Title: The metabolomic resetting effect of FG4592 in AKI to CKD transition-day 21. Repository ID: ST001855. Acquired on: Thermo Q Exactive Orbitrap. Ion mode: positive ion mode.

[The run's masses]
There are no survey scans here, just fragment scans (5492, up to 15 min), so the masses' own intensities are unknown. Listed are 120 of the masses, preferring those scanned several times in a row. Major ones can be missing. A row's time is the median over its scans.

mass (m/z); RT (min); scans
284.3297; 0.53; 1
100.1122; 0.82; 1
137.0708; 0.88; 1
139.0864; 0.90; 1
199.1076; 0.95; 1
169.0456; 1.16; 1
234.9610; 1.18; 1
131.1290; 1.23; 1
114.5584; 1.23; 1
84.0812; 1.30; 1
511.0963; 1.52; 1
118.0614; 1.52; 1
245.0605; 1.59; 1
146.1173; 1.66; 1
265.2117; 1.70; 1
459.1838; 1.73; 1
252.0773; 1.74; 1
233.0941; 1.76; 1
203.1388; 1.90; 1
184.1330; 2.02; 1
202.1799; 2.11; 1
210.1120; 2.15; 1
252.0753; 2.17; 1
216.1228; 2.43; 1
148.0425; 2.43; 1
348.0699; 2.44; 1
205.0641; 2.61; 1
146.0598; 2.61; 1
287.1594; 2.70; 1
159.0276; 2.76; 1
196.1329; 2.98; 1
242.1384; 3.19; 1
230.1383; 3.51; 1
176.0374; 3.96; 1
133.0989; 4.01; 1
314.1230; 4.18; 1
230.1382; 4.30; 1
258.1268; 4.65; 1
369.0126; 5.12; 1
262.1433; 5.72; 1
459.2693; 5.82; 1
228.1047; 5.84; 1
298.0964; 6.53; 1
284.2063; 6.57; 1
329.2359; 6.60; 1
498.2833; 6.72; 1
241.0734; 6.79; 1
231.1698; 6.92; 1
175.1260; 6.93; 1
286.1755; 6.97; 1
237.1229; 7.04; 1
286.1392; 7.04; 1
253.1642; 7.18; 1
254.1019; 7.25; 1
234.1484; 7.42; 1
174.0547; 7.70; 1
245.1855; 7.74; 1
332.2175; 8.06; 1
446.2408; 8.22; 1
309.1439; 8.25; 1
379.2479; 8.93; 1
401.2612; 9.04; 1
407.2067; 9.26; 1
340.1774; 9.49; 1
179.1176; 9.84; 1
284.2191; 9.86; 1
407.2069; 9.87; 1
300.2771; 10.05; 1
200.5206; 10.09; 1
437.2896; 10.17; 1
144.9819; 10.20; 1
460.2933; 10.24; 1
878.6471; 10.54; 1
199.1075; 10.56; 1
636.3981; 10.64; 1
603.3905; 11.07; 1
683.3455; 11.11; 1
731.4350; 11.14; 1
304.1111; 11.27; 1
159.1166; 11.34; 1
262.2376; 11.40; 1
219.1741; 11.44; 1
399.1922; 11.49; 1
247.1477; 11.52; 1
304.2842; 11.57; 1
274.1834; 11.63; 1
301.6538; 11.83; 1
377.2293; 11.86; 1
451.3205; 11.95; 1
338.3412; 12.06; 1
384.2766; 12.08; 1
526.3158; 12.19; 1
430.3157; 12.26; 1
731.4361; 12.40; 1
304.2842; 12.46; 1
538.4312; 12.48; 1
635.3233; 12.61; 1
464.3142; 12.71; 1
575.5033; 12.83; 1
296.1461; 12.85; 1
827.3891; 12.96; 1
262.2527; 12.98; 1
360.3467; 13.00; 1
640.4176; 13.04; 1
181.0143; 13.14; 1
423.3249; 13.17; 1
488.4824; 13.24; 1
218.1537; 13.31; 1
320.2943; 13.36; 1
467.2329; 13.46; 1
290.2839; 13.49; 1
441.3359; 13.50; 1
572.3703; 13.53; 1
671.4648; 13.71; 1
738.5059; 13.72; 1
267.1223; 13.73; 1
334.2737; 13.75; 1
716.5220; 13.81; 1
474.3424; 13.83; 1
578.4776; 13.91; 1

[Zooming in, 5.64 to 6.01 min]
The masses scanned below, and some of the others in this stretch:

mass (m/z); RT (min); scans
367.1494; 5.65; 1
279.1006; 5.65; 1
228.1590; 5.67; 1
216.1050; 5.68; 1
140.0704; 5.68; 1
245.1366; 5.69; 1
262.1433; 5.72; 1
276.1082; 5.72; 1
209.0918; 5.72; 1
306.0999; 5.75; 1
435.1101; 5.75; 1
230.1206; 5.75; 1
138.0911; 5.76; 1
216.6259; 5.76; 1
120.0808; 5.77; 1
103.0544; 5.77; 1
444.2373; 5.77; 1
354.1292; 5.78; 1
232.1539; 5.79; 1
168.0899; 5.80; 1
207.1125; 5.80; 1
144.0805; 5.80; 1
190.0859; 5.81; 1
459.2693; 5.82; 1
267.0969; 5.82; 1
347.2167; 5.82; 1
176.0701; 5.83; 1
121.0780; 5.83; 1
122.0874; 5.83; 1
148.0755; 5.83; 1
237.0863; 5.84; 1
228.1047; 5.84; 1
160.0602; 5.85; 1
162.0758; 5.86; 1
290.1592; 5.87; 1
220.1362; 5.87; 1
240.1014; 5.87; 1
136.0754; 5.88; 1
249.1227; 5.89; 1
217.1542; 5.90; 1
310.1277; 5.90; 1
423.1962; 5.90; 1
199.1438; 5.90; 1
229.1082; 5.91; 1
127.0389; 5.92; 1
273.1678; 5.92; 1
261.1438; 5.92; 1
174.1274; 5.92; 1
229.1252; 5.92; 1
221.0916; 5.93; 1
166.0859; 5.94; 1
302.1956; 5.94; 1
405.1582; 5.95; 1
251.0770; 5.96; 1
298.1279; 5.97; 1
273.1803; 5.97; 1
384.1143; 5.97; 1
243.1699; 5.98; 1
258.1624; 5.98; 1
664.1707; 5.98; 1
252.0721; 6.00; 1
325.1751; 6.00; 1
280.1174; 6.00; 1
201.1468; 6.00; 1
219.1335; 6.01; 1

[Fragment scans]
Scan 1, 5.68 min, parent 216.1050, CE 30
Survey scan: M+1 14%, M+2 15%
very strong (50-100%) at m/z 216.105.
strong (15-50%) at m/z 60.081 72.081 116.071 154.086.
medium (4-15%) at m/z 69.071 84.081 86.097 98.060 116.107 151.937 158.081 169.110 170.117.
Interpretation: Tentative composition C10H18NO2S+. Confidence 0.57.
Peak assignments: 216.105 precursor; 170.117 C9H16NO2+; 154.086 C8H12NO2+; 116.107 C6H14NO+; 116.071 C5H10NO2+; 98.060 C5H8NO+; 86.097 C5H12N+; 84.081 C5H10N+; 72.081 C4H10N+; 69.071 C5H9+; 60.081 C3H10N+

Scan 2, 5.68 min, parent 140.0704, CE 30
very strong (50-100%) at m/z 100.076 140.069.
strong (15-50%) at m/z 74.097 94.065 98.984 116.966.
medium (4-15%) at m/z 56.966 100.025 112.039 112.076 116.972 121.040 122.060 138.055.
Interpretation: Small ions: 122.060 C7H8NO+, 112.076 C6H10NO+, 112.039 C5H6NO2+, 100.076 C5H10NO+, 94.065 C6H8N+, 74.097 C4H12N+. The spectrum may be mixed.

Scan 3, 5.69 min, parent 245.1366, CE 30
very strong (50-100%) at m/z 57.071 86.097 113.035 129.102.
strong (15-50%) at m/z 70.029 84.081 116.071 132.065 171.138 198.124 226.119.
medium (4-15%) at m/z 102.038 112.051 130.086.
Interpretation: Mass differences fit C2H2O3 to 171.138. Small ions: 129.102 C6H13N2O+, 112.051 C4H6N3O+, 86.097 C5H12N+, 84.081 C5H10N+, 70.029 C3H4NO+.

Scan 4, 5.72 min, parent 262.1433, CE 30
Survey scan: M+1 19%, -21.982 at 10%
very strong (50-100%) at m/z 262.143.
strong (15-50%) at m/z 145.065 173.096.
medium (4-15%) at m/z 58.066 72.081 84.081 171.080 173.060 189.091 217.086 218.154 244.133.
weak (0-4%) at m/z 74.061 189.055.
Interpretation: The ion is C15H20NO3+. Confidence 0.98.
Peak assignments: 262.143 precursor; 244.133 C15H18NO2+; 218.154 C14H20NO+; 217.086 C13H13O3+; 189.091 C12H13O2+; 189.055 C11H9O3+; 173.096 C12H13O+; 173.060 C11H9O2+; 171.080 C12H11O+; 145.065 C10H9O+; 84.081 C5H10N+; 74.061 C3H8NO+; 72.081 C4H10N+; 58.066 C3H8N+

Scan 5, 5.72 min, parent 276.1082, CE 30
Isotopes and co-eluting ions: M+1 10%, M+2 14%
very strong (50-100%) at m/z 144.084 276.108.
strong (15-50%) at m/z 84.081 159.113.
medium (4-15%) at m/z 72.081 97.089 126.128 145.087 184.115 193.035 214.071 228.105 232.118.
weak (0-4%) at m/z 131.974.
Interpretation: Mass differences fit CO2 to 232.118. Small ions: 84.081 C5H10N+. Candidate ion formulas, none certain: C12H22NO2S2+, score 0.22.

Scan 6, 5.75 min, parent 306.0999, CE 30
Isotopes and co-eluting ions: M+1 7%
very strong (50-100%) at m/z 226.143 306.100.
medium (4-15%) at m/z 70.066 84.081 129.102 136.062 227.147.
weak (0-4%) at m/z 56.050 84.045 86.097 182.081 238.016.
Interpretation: Mass differences fit SO3 to 226.143. Small ions: 84.081 C5H10N+. Candidate ion formulas, none certain: C12H20NO6S+, score 0.21.

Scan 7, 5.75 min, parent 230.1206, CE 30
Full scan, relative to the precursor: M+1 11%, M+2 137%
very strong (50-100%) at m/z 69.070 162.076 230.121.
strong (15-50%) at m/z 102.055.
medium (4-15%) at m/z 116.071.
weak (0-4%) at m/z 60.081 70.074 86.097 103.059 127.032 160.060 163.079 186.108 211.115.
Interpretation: Small ions: 116.071 C5H10NO2+, 102.055 C4H8NO2+, 69.070 C5H9+.

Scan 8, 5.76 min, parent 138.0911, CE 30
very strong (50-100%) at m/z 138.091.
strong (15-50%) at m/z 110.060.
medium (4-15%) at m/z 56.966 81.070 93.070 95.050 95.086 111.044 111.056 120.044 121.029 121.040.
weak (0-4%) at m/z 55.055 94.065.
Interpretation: The ion is C8H12NO+. Confidence 0.93.
Candidates for C8H11NO [M+H]+, with the chance of each: Tyramine, NCCc1ccc(O)cc1 8%; 4-Methoxybenzylamine, COc1ccc(CN)cc1 3%; not listed 89%
Peak assignments: 138.091 precursor; 110.060 C6H8NO+; 95.086 C7H11+; 95.050 C6H7O+; 94.065 C6H8N+; 93.070 C7H9+; 81.070 C6H9+; 55.055 C4H7+

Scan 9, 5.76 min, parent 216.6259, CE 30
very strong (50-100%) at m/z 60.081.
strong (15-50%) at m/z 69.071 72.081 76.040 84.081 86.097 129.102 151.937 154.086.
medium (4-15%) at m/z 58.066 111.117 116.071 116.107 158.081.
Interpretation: Unknown. The spectrum may be mixed.

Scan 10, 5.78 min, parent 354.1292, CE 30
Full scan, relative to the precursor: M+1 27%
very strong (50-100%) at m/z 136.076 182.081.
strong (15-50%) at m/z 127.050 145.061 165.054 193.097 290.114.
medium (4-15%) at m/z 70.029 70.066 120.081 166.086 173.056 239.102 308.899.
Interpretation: Tentatively Asp-Gly-Tyr, NC(CC(=O)O)C(=O)NCC(=O)NC(Cc1ccc(O)cc1)C(=O)O or a related isomer (C15H19N3O7, [M+H]+). Confidence 0.60.
Peak assignments: 290.114 C14H16N3O4+; 193.097 C10H13N2O2+; 182.081 C9H12NO3+; 173.056 C6H9N2O4+; 166.086 C9H12NO2+; 165.054 C9H9O3+; 145.061 C5H9N2O3+; 136.076 C8H10NO+; 127.050 C5H7N2O2+; 120.081 C8H10N+; 70.066 C4H8N+; 70.029 C3H4NO+

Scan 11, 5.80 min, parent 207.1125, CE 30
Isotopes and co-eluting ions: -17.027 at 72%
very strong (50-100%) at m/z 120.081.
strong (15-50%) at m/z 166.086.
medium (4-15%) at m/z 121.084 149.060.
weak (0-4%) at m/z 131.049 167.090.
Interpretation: Ion C11H15N2O2+, likely [M+H]+ of C11H14N2O2; structure open. Confidence 0.97.
Candidates for C11H14N2O2 [M+H]+, with the chance of each: CC(=N)NC(Cc1ccccc1)C(=O)O (in silico) 20%; not listed 80%
Peak assignments: 166.086 C9H12NO2+; 149.060 C9H9O2+; 120.081 C8H10N+

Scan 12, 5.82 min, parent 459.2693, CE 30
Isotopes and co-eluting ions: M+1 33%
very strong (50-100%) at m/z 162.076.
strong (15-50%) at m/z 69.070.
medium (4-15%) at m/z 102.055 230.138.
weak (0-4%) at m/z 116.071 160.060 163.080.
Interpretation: Small ions: 102.055 C4H8NO2+, 69.070 C5H9+.

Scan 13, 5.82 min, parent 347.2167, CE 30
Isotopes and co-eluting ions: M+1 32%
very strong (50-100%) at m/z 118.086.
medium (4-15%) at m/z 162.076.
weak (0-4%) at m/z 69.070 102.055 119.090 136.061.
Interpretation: Small ions: 118.086 C5H12NO2+. Candidate ion formulas, none certain: C16H31N2O6+, score 0.37.

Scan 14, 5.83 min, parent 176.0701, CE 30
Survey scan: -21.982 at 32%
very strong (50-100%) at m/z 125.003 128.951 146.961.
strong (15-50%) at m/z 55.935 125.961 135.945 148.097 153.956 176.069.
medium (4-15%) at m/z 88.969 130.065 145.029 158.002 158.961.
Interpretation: Tentative composition C10H10NO2+. This spectrum alone may not be enough to confirm it. Some main peaks are unassigned, so the spectrum may be mixed.

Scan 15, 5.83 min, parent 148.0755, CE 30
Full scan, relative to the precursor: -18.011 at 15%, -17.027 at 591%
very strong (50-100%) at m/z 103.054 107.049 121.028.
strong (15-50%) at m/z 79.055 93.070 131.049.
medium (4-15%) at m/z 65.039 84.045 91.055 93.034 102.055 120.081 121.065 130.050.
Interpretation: The ion is C9H10NO+. Confidence 1.00.
Peak assignments: 131.049 C9H7O+; 121.065 C8H9O+; 120.081 C8H10N+; 107.049 C7H7O+; 103.054 C8H7+; 93.070 C7H9+; 93.034 C6H5O+; 91.055 C7H7+; 84.045 C4H6NO+; 79.055 C6H7+; 65.039 C5H5+

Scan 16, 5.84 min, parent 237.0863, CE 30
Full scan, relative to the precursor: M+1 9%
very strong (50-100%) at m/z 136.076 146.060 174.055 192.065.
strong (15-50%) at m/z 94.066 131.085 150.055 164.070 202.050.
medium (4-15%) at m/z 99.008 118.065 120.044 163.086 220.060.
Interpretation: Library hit: Formylkynurenine; C11H12N2O4; [M+H]+; NC(CC(=O)c1ccccc1NC=O)C(=O)O. Compound class: Organic oxygen compounds > Organooxygen compounds.
Peak assignments: 220.060 C11H10NO4+; 202.050 C11H8NO3+; 192.065 C10H10NO3+; 174.055 C10H8NO2+; 164.070 C9H10NO2+; 163.086 C9H11N2O+; 150.055 C8H8NO2+; 146.060 C9H8NO+; 136.076 C8H10NO+; 120.044 C7H6NO+; 118.065 C8H8N+; 99.008 C4H3O3+; 94.066 C6H8N+

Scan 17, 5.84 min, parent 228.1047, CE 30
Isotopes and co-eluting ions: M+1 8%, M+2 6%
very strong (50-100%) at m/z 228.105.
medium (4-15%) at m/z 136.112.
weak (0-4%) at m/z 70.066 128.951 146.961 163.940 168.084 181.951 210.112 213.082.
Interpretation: Mass differences fit C2H4O2 to 168.084. Small ions: 136.112 C9H14N+, 70.066 C4H8N+.

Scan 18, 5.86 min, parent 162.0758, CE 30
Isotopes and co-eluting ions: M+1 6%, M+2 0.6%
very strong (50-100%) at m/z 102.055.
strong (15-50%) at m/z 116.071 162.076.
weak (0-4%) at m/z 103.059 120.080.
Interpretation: Ion C6H12NO4+, likely [M+H]+ of C6H11NO4; structure open. Confidence 0.98. Class: Carboxylic acids and derivatives.
Candidates for C6H11NO4 [M+H]+, with the chance of each: 2-(ethylamino)butanedioic acid, CCNC(CC(=O)O)C(=O)O 26%; not listed 74%
Peak assignments: 162.076 precursor; 116.071 C5H10NO2+; 102.055 C4H8NO2+

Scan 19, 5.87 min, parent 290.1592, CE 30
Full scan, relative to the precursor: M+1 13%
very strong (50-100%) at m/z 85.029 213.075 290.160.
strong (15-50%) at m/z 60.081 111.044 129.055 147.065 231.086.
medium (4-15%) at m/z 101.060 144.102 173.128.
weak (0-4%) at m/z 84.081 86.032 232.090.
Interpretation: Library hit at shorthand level: CAR 6:1;O2 | C13H23NO6 | [M+H]+. Compound class: acylcarnitine.
Peak assignments: 290.160 precursor; 231.086 C10H15O6+; 213.075 C10H13O5+; 144.102 C7H14NO2+; 129.055 C6H9O3+; 111.044 C6H7O2+; 85.029 C4H5O2+; 60.081 C3H10N+

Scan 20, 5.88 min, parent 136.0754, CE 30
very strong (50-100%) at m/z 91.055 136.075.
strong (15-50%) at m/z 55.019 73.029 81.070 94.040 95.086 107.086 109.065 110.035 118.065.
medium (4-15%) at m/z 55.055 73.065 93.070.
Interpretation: The ion is C8H10NO+. This scan alone may not settle the call. Confidence 0.97. The spectrum may be mixed.
Peak assignments: 136.075 precursor; 118.065 C8H8N+; 109.065 C7H9O+; 93.070 C7H9+; 91.055 C7H7+; 81.070 C6H9+; 55.055 C4H7+; 55.019 C3H3O+

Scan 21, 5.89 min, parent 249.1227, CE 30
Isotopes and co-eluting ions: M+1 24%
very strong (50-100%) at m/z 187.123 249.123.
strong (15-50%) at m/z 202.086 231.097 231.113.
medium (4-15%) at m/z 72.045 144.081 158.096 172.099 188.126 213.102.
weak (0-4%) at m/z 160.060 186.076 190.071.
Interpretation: Ion C13H17N2O3+, likely [M+H]+ of C13H16N2O3; structure open. Confidence 0.87.
Peak assignments: 249.123 precursor; 231.113 C13H15N2O2+; 213.102 C13H13N2O+; 202.086 C12H12NO2+; 187.123 C12H15N2+; 158.096 C11H12N+; 144.081 C10H10N+; 72.045 C3H6NO+

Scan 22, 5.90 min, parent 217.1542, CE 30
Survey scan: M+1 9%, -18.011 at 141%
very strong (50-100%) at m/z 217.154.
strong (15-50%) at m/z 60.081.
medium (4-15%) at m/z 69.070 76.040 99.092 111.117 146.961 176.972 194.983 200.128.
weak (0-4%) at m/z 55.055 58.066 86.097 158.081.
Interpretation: Tentative composition C10H21N2O3+. This spectrum alone may not be enough to confirm it. Confidence 0.84.
Peak assignments: 217.154 precursor; 200.128 C10H18NO3+; 158.081 C7H12NO3+; 111.117 C8H15+; 99.092 C5H11N2+; 86.097 C5H12N+; 76.040 C2H6NO2+; 69.070 C5H9+; 60.081 C3H10N+; 58.066 C3H8N+; 55.055 C4H7+

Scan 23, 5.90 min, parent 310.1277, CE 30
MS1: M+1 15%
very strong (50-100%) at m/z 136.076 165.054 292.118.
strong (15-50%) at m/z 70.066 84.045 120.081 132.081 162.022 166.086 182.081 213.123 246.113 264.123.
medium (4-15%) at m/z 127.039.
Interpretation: The ion is C15H20NO6+. Confidence 0.99. Class: Carboxylic acids and derivatives.
Peak assignments: 292.118 C15H18NO5+; 246.113 C14H16NO3+; 182.081 C9H12NO3+; 166.086 C9H12NO2+; 165.054 C9H9O3+; 136.076 C8H10NO+; 132.081 C9H10N+; 127.039 C6H7O3+; 120.081 C8H10N+; 84.045 C4H6NO+; 70.066 C4H8N+

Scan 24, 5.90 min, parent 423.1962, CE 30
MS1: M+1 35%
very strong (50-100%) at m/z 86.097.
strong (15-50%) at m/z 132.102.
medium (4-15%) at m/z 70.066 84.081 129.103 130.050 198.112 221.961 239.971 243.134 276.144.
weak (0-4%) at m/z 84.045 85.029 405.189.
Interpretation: Ion C17H31N2O10+, likely [M+H]+ of C17H30N2O10; structure open. Confidence 0.93. Class: Carboxylic acids and derivatives.
Peak assignments: 276.144 C12H22NO6+; 243.134 C11H19N2O4+; 198.112 C10H16NO3+; 132.102 C6H14NO2+; 130.050 C5H8NO3+; 129.103 C6H13N2O+; 86.097 C5H12N+; 84.081 C5H10N+; 70.066 C4H8N+

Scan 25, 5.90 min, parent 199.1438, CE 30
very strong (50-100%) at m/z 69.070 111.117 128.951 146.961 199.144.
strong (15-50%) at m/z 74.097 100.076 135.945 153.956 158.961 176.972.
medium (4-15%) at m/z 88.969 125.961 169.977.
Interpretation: Reads as inorganic or metal-containing ion. Confidence 0.80. The spectrum may be mixed.

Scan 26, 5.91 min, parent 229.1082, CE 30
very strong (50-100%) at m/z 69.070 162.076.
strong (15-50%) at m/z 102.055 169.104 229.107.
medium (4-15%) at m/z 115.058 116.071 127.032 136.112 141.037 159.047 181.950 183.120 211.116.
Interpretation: Small ions: 136.112 C9H14N+, 69.070 C5H9+.

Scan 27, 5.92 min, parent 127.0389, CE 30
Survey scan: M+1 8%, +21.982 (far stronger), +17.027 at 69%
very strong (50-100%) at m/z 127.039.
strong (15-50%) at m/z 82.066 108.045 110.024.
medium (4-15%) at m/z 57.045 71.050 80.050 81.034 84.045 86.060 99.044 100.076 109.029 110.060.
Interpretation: Mass differences fit H2O to 109.029, CO to 99.044, CH2O2 to 81.034. Small ions: 109.029 C6H5O2+, 99.044 C5H7O2+, 81.034 C5H5O+, 71.050 C4H7O+.

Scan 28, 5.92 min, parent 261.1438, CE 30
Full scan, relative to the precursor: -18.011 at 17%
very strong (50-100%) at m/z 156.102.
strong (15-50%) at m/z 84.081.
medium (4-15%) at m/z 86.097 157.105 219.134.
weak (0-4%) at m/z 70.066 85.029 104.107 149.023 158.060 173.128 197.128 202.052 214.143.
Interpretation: Ion C11H21N2O5+, likely [M+H]+ of C11H20N2O5; structure open. Confidence 0.97.
Candidates for C11H20N2O5 [M+H]+, with the chance of each: CC(=O)NC(CCCCNC(=O)C(C)O)C(=O)O (in silico) 13%; not listed 87%
Peak assignments: 219.134 C9H19N2O4+; 156.102 C8H14NO2+; 86.097 C5H12N+; 84.081 C5H10N+

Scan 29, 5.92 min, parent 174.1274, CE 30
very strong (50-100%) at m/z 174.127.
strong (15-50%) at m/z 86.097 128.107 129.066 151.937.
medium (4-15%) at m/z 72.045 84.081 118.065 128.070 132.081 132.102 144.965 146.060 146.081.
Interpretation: Tentative composition C12H16N+. The spectrum may be mixed.

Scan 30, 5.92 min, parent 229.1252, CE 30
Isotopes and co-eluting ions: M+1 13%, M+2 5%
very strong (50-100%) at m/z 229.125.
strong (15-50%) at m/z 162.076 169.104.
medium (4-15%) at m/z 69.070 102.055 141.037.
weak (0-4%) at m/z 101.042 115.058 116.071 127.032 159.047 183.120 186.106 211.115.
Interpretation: Tentative composition C12H21O2S+. This spectrum alone may not be enough to confirm it. Confidence 0.65.
Peak assignments: 229.125 precursor; 211.115 C12H19OS+; 183.120 C11H19S+; 169.104 C10H17S+; 159.047 C7H11O2S+; 141.037 C7H9OS+; 115.058 C6H11S+; 101.042 C5H9S+; 69.070 C5H9+

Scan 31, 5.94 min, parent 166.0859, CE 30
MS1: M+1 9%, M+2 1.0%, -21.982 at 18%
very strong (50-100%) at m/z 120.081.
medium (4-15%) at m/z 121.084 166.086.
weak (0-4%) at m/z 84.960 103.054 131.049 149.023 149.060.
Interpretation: The ion is C9H12NO2+. Confidence 1.00.
Peak assignments: 166.086 precursor; 120.081 C8H10N+

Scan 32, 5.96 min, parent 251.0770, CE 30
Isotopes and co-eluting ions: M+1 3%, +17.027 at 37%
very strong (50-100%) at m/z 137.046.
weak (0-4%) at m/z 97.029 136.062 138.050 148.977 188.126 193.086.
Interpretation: Ion C10H11N4O4+, likely [M+H]+ of C10H10N4O4; structure open. Confidence 0.93.
Candidates, with the chance of each: O=c1[nH]cnc2c1ncn2C1OC(CO)=CC1O as [M+H]+ 10%; O=c1[nH]cnc2c1ncn2C1C=C(O)C(CO)O1 as [M+H]+ (in silico) 5%; Inosine, O=c1nc[nH]c2c1ncn2C1OC(CO)C(O)C1O as [M+H-H2O]+ 3%; not listed 82%
Peak assignments: 137.046 C5H5N4O+

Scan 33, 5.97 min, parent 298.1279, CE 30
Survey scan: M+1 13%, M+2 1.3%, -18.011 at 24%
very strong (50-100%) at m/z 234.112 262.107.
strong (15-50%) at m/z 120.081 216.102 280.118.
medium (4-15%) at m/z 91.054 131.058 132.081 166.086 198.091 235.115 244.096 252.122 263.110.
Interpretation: Ion C14H20NO6+, likely [M+H]+ of C14H19NO6; structure open. Confidence 0.97. Class: Carboxylic acids and derivatives.
Candidates for C14H19NO6 [M+H]+, with the chance of each: O=C(O)C(Cc1ccccc1)NCC1(O)OCC(O)C1O 24%; O=C(O)C(Cc1ccccc1)NCC(=O)C(O)C(O)CO 19%; not listed 57%
Peak assignments: 262.107 C14H16NO4+; 234.112 C13H16NO3+; 216.102 C13H14NO2+; 198.091 C13H12NO+; 166.086 C9H12NO2+; 132.081 C9H10N+; 120.081 C8H10N+; 91.054 C7H7+

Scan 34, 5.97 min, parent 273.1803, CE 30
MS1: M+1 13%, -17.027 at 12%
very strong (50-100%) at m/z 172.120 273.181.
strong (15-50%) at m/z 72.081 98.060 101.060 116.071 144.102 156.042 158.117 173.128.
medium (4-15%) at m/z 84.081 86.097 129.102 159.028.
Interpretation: Tentative composition C13H25N2O4+. Confidence 0.51.
Peak assignments: 273.181 precursor; 173.128 C8H17N2O2+; 158.117 C8H16NO2+; 156.042 C7H8O4+•; 144.102 C7H14NO2+; 129.102 C6H13N2O+; 116.071 C5H10NO2+; 101.060 C5H9O2+; 98.060 C5H8NO+; 86.097 C5H12N+; 84.081 C5H10N+; 72.081 C4H10N+

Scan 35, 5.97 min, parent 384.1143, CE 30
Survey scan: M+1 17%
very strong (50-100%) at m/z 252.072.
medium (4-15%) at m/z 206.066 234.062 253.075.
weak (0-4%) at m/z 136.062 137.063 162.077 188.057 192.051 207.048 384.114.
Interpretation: S-N6-succinyladenosine, C14H17N5O8, [M+H]+, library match (level 2). SMILES O=C(O)CC(Nc1ncnc2c1ncn2C1OC(CO)C(O)C1O)C(=O)O.
Peak assignments: 384.114 precursor; 252.072 C8H14NO8+; 206.066 C7H12NO6+

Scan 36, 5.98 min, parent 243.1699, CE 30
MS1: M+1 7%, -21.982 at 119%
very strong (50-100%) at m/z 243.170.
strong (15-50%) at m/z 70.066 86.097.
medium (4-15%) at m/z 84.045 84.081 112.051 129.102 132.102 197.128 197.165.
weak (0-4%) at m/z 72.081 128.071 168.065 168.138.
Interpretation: Ion C12H23N2O3+, likely [M+H]+ of C12H22N2O3; structure open. Confidence 0.83. Class: Carboxylic acids and derivatives.
Peak assignments: 243.170 precursor; 197.165 C11H21N2O+; 197.128 C10H17N2O2+; 168.138 C10H18NO+; 132.102 C6H14NO2+; 129.102 C6H13N2O+; 128.071 C6H10NO2+; 86.097 C5H12N+; 84.081 C5H10N+; 84.045 C4H6NO+; 72.081 C4H10N+; 70.066 C4H8N+

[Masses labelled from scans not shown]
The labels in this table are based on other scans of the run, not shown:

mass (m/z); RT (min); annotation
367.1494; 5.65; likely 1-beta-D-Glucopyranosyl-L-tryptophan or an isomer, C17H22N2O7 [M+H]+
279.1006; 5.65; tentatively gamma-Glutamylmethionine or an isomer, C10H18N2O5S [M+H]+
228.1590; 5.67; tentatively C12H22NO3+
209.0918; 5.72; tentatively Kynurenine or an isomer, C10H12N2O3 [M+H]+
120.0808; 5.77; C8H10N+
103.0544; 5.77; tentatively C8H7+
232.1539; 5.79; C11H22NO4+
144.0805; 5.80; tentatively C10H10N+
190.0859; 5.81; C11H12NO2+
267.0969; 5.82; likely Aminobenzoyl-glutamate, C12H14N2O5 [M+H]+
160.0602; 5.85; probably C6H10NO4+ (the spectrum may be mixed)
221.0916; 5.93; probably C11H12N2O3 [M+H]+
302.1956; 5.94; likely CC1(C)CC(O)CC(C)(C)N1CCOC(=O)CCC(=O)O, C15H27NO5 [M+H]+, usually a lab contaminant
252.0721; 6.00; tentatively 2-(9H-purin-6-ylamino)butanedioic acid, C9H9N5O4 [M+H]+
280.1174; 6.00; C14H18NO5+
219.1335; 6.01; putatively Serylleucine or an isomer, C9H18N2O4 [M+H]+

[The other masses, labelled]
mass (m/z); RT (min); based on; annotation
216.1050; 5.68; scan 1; tentatively C10H18NO2S+
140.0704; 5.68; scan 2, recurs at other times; unassigned (perhaps background, or a peak's tail)
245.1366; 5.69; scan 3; unassigned
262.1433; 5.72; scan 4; C15H20NO3+
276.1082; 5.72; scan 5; unassigned
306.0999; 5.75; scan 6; unassigned
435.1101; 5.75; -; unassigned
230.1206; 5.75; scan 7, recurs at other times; unassigned (perhaps background, or a peak's tail)
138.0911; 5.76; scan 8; C8H12NO+
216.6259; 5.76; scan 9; unassigned
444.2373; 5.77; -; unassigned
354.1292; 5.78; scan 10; tentatively Asp-Gly-Tyr or an isomer, C15H19N3O7 [M+H]+
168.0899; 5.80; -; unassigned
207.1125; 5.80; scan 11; probably C11H14N2O2 [M+H]+
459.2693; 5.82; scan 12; unassigned
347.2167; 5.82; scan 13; unassigned
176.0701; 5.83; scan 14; tentatively C10H10NO2+ (the spectrum may be mixed)
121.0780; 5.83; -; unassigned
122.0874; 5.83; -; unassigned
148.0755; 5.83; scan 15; C9H10NO+
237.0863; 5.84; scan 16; putatively Formylkynurenine, C11H12N2O4 [M+H]+
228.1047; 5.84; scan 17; unassigned
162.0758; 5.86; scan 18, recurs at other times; probably C6H11NO4 [M+H]+ (perhaps background, or a peak's tail)
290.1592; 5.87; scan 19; putatively CAR 6:1;O2, C13H23NO6 [M+H]+
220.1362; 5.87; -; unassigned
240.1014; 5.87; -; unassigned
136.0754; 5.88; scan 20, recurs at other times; probably C8H10NO+ (the spectrum may be mixed) (perhaps background, or a peak's tail)
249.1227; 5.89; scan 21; probably C13H16N2O3 [M+H]+
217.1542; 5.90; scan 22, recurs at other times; tentatively C10H21N2O3+ (perhaps background, or a peak's tail)
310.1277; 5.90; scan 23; C15H20NO6+
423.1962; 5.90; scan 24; probably C17H30N2O10 [M+H]+
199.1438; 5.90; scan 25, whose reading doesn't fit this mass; unassigned
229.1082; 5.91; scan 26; unassigned
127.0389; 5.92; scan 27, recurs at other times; unassigned (perhaps background, or a peak's tail)
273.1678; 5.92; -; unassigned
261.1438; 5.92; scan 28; probably C11H20N2O5 [M+H]+
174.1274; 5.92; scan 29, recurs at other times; tentatively C12H16N+ (the spectrum may be mixed) (perhaps background, or a peak's tail)
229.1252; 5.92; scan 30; tentatively C12H21O2S+
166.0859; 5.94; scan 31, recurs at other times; C9H12NO2+ (perhaps background, or a peak's tail)
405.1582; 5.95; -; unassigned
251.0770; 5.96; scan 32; probably C10H10N4O4 [M+H]+
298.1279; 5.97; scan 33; probably C14H19NO6 [M+H]+
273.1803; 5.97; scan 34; tentatively C13H25N2O4+
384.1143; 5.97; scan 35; putatively S-N6-succinyladenosine, C14H17N5O8 [M+H]+
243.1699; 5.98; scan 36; probably C12H22N2O3 [M+H]+
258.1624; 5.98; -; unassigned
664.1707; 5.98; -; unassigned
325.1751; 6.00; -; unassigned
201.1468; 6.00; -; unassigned